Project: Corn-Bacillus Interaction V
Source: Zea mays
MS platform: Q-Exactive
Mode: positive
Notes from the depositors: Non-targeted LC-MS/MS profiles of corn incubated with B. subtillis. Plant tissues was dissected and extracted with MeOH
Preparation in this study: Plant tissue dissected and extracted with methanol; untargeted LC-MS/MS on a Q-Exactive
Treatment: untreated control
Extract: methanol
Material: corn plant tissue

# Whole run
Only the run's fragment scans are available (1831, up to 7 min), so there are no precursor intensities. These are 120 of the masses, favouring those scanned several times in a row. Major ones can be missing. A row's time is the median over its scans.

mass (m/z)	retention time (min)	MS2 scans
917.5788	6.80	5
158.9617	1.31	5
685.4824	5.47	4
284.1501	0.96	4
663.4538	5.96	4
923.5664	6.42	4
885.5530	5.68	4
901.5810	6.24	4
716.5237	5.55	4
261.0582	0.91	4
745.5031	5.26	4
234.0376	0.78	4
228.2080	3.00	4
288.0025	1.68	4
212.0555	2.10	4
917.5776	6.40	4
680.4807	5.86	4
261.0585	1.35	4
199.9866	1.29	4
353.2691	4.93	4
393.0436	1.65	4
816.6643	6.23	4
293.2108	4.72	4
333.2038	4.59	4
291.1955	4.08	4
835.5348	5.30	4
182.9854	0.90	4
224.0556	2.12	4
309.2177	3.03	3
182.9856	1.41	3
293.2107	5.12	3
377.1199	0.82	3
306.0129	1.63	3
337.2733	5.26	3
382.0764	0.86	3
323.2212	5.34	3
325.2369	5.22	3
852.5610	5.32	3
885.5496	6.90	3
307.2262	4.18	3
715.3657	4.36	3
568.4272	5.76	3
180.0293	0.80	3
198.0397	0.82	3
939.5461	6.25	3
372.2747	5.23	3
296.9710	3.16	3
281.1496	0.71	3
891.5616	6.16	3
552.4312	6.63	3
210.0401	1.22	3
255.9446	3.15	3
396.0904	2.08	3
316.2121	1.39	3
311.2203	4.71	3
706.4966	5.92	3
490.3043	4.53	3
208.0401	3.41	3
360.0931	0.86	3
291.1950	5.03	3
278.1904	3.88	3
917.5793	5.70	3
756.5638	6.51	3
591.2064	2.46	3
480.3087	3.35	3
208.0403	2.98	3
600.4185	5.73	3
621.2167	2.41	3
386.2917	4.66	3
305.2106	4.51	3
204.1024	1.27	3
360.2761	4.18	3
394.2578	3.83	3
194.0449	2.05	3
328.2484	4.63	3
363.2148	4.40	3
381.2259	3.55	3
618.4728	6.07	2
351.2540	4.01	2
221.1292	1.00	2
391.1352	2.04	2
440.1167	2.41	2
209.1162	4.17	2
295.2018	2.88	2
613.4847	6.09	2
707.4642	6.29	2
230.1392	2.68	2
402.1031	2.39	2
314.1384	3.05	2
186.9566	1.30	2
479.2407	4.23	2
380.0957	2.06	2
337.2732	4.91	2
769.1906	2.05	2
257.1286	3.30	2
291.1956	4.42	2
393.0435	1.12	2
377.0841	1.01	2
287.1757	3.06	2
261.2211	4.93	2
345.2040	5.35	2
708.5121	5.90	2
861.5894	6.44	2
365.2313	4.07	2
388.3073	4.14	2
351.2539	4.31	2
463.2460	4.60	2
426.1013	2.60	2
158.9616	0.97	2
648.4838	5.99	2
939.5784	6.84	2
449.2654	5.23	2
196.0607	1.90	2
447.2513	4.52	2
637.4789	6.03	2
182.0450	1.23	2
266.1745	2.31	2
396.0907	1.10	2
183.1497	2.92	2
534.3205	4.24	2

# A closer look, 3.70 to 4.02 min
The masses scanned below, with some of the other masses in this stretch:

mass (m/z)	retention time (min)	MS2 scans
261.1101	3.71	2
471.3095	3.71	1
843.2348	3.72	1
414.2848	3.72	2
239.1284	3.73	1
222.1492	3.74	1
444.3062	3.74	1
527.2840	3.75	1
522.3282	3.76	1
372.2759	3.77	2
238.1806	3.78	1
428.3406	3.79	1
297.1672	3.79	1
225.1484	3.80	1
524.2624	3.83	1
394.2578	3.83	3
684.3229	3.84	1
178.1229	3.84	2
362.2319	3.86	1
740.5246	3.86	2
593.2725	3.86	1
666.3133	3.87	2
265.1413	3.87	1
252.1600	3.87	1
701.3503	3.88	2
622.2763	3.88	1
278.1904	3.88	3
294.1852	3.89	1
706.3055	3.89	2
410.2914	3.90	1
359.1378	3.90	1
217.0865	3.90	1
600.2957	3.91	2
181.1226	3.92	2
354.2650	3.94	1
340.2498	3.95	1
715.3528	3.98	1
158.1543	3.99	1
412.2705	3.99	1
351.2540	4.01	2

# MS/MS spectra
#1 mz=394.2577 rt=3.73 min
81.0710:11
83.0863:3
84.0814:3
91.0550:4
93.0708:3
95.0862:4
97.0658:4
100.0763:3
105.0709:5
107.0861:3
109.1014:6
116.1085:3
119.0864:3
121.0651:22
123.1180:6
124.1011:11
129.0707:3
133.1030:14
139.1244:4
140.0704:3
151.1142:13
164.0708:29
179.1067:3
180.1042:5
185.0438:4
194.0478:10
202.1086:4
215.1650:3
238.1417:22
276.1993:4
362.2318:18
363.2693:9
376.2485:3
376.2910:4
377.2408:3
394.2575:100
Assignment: Tentative composition C22H36NO5+.
Fragment ions: 81.0710: C6H9+ | 83.0863: C6H11+ | 84.0814: C5H10N+ | 91.0550: C7H7+ | 93.0708: C7H9+ | 95.0862: C7H11+ | 97.0658: C6H9O+ | 100.0763: C5H10NO+ | 105.0709: C8H9+ | 107.0861: C8H11+ | 109.1014: C8H13+ | 119.0864: C9H11+ | 121.0651: C8H9O+ | 123.1180: C9H15+ | 129.0707: C10H9+ | 140.0704: C7H10NO2+ | 164.0708: C9H10NO2+ | 179.1067: C11H15O2+ | 185.0438: C8H9O5+ | 202.1086: C9H16NO4+ | 215.1650: C12H23O3+ | 362.2318: C21H32NO4+ loss of CH4O | 376.2485: C22H34NO4+ loss of H2O | 394.2575: C22H36NO5+ precursor

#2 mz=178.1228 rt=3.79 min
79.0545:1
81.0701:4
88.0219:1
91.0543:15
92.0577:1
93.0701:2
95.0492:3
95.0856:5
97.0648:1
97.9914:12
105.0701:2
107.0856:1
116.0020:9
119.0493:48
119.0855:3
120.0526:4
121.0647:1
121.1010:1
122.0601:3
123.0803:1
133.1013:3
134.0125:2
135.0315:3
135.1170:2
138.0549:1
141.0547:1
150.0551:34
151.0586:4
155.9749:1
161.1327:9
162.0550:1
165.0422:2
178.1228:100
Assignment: Ion formula C11H16NO+; adduct and structure open.

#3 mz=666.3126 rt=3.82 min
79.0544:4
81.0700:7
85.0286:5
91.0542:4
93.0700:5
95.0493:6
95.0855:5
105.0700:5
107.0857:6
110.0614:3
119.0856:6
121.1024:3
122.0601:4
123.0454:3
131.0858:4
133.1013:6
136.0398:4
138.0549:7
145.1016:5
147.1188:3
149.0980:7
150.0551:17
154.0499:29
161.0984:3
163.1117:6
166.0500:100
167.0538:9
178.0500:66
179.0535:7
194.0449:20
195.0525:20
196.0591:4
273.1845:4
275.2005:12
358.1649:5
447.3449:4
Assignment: Low-mass fragments fit 145.1016 C11H13+, 133.1013 C10H13+, 119.0856 C9H11+, 107.0857 C8H11+, 81.0700 C6H9+. Formula: undetermined. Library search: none.

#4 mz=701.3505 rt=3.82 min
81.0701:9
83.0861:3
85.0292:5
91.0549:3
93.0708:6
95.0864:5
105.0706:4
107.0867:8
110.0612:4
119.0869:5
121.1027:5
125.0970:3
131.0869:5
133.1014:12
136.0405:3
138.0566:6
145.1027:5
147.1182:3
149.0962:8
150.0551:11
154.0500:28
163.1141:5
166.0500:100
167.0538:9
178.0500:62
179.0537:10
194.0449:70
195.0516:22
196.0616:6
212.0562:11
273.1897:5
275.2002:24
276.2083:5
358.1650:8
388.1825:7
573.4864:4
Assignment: Tentative formulas, best first: C40H47F2N4O5+ 0.60. If right, neutral C40H46F2N4O5, [M+H]+. Assuming C40H47F2N4O5+: fragment formulas: 358.1650 C20H24NO5+, 273.1897 C13H23F2N4+, 212.0562 C9H10NO5+, 163.1141 C8H16FO2+, 145.1027 C8H14FO+, 138.0566 C4H9FNO3+, 131.0869 C7H12FO+, 121.1027 C6H14FO+, 119.0869 C6H12FO+, 95.0864 C7H11+, 85.0292 C4H5O2+, 81.0701 C6H9+. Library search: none.

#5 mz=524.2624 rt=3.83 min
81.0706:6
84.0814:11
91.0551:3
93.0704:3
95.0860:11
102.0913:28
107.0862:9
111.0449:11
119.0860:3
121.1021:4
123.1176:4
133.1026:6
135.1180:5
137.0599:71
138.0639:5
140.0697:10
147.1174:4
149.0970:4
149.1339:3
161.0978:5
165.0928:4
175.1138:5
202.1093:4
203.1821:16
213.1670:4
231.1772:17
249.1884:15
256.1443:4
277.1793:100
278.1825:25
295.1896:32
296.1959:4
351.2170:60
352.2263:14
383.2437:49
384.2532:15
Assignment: Neutral losses: C2H8NO4P to 383.2437. Low-mass fragments fit 111.0449 C6H7O2+, 107.0862 C8H11+, 95.0860 C7H11+, 84.0814 C5H10N+, 81.0706 C6H9+. Formula: undetermined. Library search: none.

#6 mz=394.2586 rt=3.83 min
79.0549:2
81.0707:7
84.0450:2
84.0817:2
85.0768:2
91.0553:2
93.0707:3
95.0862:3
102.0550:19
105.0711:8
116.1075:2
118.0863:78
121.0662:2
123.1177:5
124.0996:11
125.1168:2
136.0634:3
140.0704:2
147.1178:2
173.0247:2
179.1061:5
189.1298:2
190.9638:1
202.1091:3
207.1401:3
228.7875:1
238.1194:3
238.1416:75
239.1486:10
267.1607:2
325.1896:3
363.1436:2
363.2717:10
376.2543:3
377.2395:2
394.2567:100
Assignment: Tentative composition C22H36NO5+. This scan alone may not settle the call.

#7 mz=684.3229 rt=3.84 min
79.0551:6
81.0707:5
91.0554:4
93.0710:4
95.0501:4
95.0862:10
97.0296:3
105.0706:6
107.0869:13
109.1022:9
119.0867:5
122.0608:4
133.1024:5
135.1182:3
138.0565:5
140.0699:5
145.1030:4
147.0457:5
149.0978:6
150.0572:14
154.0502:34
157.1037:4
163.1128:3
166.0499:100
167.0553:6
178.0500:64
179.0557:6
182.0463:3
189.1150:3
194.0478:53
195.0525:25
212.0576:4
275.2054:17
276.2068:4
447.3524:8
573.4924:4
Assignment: Low-mass fragments fit 119.0867 C9H11+, 109.1022 C8H13+, 105.0706 C8H9+, 95.0862 C7H11+, 79.0551 C6H7+. Formula: undetermined. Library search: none.

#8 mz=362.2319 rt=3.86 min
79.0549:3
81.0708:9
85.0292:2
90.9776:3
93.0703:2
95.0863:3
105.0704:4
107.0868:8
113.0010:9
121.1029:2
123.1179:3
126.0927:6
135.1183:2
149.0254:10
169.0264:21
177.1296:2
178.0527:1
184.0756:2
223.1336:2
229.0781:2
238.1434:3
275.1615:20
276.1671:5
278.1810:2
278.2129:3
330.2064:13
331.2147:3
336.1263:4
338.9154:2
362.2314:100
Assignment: Tentative composition C21H32NO4+. This scan alone may not settle the call.

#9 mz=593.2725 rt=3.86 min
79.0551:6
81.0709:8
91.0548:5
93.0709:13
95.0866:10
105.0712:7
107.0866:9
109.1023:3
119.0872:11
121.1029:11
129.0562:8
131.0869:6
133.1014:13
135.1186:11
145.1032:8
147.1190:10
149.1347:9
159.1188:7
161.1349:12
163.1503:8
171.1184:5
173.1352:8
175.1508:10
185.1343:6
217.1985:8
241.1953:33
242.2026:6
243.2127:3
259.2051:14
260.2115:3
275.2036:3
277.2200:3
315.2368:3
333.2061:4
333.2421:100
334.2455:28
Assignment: Low-mass fragments fit 133.1014 C10H13+, 107.0866 C8H11+, 105.0712 C8H9+, 95.0866 C7H11+, 93.0709 C7H9+, 81.0709 C6H9+, 79.0551 C6H7+. Formula: undetermined. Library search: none.

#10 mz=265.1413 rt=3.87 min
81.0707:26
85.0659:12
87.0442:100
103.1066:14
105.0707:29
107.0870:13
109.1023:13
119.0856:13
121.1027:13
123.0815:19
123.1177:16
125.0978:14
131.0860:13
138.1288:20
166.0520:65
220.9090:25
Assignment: Low-mass fragments fit 123.1177 C9H15+, 123.0815 C8H11O+, 109.1023 C8H13+, 87.0442 C4H7O2+, 85.0659 C5H9O+, 81.0707 C6H9+. Formula: undetermined. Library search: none.

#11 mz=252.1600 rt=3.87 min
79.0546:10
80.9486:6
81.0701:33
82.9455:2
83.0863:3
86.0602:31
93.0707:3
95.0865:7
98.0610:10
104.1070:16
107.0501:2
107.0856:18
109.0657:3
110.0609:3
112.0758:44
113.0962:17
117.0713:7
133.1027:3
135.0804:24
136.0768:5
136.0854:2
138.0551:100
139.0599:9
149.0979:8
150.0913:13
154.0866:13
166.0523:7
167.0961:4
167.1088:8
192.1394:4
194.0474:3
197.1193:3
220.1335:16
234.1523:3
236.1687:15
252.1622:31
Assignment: Likely formula C14H21NO3 ([M+H]+, ion C14H22NO3+).
Fragment ions: 79.0546: C6H7+ | 81.0701: C6H9+ | 86.0602: C4H8NO+ | 95.0865: C7H11+ | 98.0610: C5H8NO+ | 104.1070: C5H14NO+ | 107.0856: C8H11+ | 112.0758: C6H10NO+ | 113.0962: C7H13O+ | 135.0804: C9H11O+ | 136.0768: C8H10NO+ | 138.0551: C7H8NO2+ | 150.0913: C9H12NO+ | 154.0866: C8H12NO2+ loss of C6H10O | 220.1335: C13H18NO2+ loss of CH4O | 252.1622: C14H22NO3+ precursor

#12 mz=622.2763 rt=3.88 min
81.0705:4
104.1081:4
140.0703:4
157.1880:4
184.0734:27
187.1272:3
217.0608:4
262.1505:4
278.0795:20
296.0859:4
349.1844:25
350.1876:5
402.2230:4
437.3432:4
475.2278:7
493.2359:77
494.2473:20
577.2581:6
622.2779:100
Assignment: Neutral losses: C5H7NO3 to 493.2359. Low-mass fragments fit 81.0705 C6H9+. Formula: undetermined. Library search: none.

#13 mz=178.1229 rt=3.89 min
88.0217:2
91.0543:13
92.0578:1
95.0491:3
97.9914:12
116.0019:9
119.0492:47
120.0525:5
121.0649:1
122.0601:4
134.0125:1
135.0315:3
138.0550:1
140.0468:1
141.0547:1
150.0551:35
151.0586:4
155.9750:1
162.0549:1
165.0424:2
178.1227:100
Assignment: Ion formula C11H16NO+; adduct and structure open.
Fragment ions: 91.0543: C7H7+ loss of C4H9NO | 95.0491: C6H7O+ loss of C5H9N | 119.0492: C8H7O+ loss of C3H9N | 122.0601: C7H8NO+ loss of C4H8 | 178.1227: C11H16NO+ precursor

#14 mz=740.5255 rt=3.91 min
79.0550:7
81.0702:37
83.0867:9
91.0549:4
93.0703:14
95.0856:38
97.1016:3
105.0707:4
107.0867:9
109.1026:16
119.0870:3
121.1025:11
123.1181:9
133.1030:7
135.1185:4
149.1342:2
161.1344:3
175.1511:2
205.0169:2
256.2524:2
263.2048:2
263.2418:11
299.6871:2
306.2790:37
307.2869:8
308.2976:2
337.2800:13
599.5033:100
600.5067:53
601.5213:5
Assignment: PE 36:4, C41H74NO8P, [M+H]+; phosphatidylethanolamine by its class-specific fragments.
Fragment ions: 79.0550: C6H7+ | 81.0702: C6H9+ | 83.0867: C6H11+ | 91.0549: C7H7+ | 93.0703: C7H9+ | 95.0856: C7H11+ | 105.0707: C8H9+ | 107.0867: C8H11+ | 121.1025: C9H13+ | 123.1181: C9H15+ | 306.2790: C20H36NO+ | 599.5033: C39H67O4+ | 601.5213: C39H69O4+

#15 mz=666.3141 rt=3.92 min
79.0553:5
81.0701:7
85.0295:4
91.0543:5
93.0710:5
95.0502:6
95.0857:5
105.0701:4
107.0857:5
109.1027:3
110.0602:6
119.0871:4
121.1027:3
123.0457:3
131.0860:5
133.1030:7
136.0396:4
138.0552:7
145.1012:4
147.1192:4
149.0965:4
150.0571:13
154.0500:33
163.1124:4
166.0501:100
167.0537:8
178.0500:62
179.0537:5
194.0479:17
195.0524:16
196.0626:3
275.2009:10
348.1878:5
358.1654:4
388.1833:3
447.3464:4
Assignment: Low-mass fragments fit 95.0857 C7H11+, 95.0502 C6H7O+, 93.0710 C7H9+, 91.0543 C7H7+, 81.0701 C6H9+. Formula: undetermined. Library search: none.

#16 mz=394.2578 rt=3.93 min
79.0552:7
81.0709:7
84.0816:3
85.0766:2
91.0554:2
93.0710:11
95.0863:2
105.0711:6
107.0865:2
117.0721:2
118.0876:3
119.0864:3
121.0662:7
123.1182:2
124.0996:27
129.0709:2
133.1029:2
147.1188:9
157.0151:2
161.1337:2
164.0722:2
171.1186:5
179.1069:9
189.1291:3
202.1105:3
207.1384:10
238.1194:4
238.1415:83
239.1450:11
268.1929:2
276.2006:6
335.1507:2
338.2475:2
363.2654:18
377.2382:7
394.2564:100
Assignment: Tentative composition C20H37NNaO5+. Another ion of the same compound would help confirm this.
Fragment ions: 79.0552: C6H7+ | 81.0709: C6H9+ | 93.0710: C7H9+ | 105.0711: C8H9+ | 179.1069: C11H15O2+ | 207.1384: C13H19O2+ | 238.1415: C11H21NNaO3+ | 394.2564: C20H37NNaO5+ precursor

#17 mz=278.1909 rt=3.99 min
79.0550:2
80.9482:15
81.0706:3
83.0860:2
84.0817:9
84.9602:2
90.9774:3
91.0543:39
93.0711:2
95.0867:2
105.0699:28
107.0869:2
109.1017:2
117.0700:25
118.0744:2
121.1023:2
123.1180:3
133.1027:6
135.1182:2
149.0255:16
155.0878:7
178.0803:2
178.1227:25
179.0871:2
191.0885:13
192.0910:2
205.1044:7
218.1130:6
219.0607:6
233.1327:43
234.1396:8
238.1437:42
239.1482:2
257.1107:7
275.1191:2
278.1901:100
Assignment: Ion formula C20H24N+; adduct and structure open. Likely class: Dibenzocycloheptenes.
Fragment ions: 79.0550: C6H7+ | 81.0706: C6H9+ | 83.0860: C6H11+ | 84.0817: C5H10N+ | 91.0543: C7H7+ | 93.0711: C7H9+ | 95.0867: C7H11+ | 105.0699: C8H9+ | 109.1017: C8H13+ | 117.0700: C9H9+ | 121.1023: C9H13+ | 123.1180: C9H15+ | 135.1182: C10H15+ | 233.1327: C18H17+ loss of C2H7N | 234.1396: C18H18+• | 278.1901: C20H24N+ precursor

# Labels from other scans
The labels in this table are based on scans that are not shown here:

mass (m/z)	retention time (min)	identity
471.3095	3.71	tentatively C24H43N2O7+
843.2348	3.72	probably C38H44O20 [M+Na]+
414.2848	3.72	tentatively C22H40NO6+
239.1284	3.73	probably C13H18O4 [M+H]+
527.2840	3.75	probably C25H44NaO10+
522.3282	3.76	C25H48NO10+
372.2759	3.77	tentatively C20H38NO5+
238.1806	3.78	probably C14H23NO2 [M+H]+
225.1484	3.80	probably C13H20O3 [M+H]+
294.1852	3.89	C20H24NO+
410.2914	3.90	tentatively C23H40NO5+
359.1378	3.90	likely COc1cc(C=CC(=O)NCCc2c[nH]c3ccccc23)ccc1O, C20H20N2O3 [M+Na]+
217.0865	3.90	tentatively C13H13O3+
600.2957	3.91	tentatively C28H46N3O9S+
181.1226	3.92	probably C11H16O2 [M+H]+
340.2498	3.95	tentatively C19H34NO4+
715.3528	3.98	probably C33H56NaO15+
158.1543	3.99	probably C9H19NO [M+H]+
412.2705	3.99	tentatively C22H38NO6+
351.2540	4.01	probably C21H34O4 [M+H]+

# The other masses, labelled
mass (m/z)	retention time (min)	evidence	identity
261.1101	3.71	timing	probably [M+Na]+ of the molecule that gives 239.1284 (C13H18O4)
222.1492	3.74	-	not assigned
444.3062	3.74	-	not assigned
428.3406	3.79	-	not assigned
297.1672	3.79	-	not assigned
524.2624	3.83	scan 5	not assigned
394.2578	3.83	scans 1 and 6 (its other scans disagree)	tentatively C22H36NO5+
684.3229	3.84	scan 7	not assigned
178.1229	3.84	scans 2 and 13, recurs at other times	probably C11H16NO+ (perhaps background, or a peak's tail)
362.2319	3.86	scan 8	tentatively C21H32NO4+
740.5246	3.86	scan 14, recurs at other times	PE 36:4, C41H74NO8P [M+H]+ (perhaps background, or a peak's tail)
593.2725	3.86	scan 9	not assigned
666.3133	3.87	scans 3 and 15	not assigned
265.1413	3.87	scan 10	not assigned
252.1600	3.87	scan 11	probably C14H21NO3 [M+H]+
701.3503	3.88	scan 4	not assigned
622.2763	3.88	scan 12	not assigned
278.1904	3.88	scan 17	C20H24N+
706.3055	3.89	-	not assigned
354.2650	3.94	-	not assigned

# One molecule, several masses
- At 3.73 min, 2 masses probably come from one molecule, C13H18O4: 239.1284 [M+H]+ and 261.1101 [M+Na]+.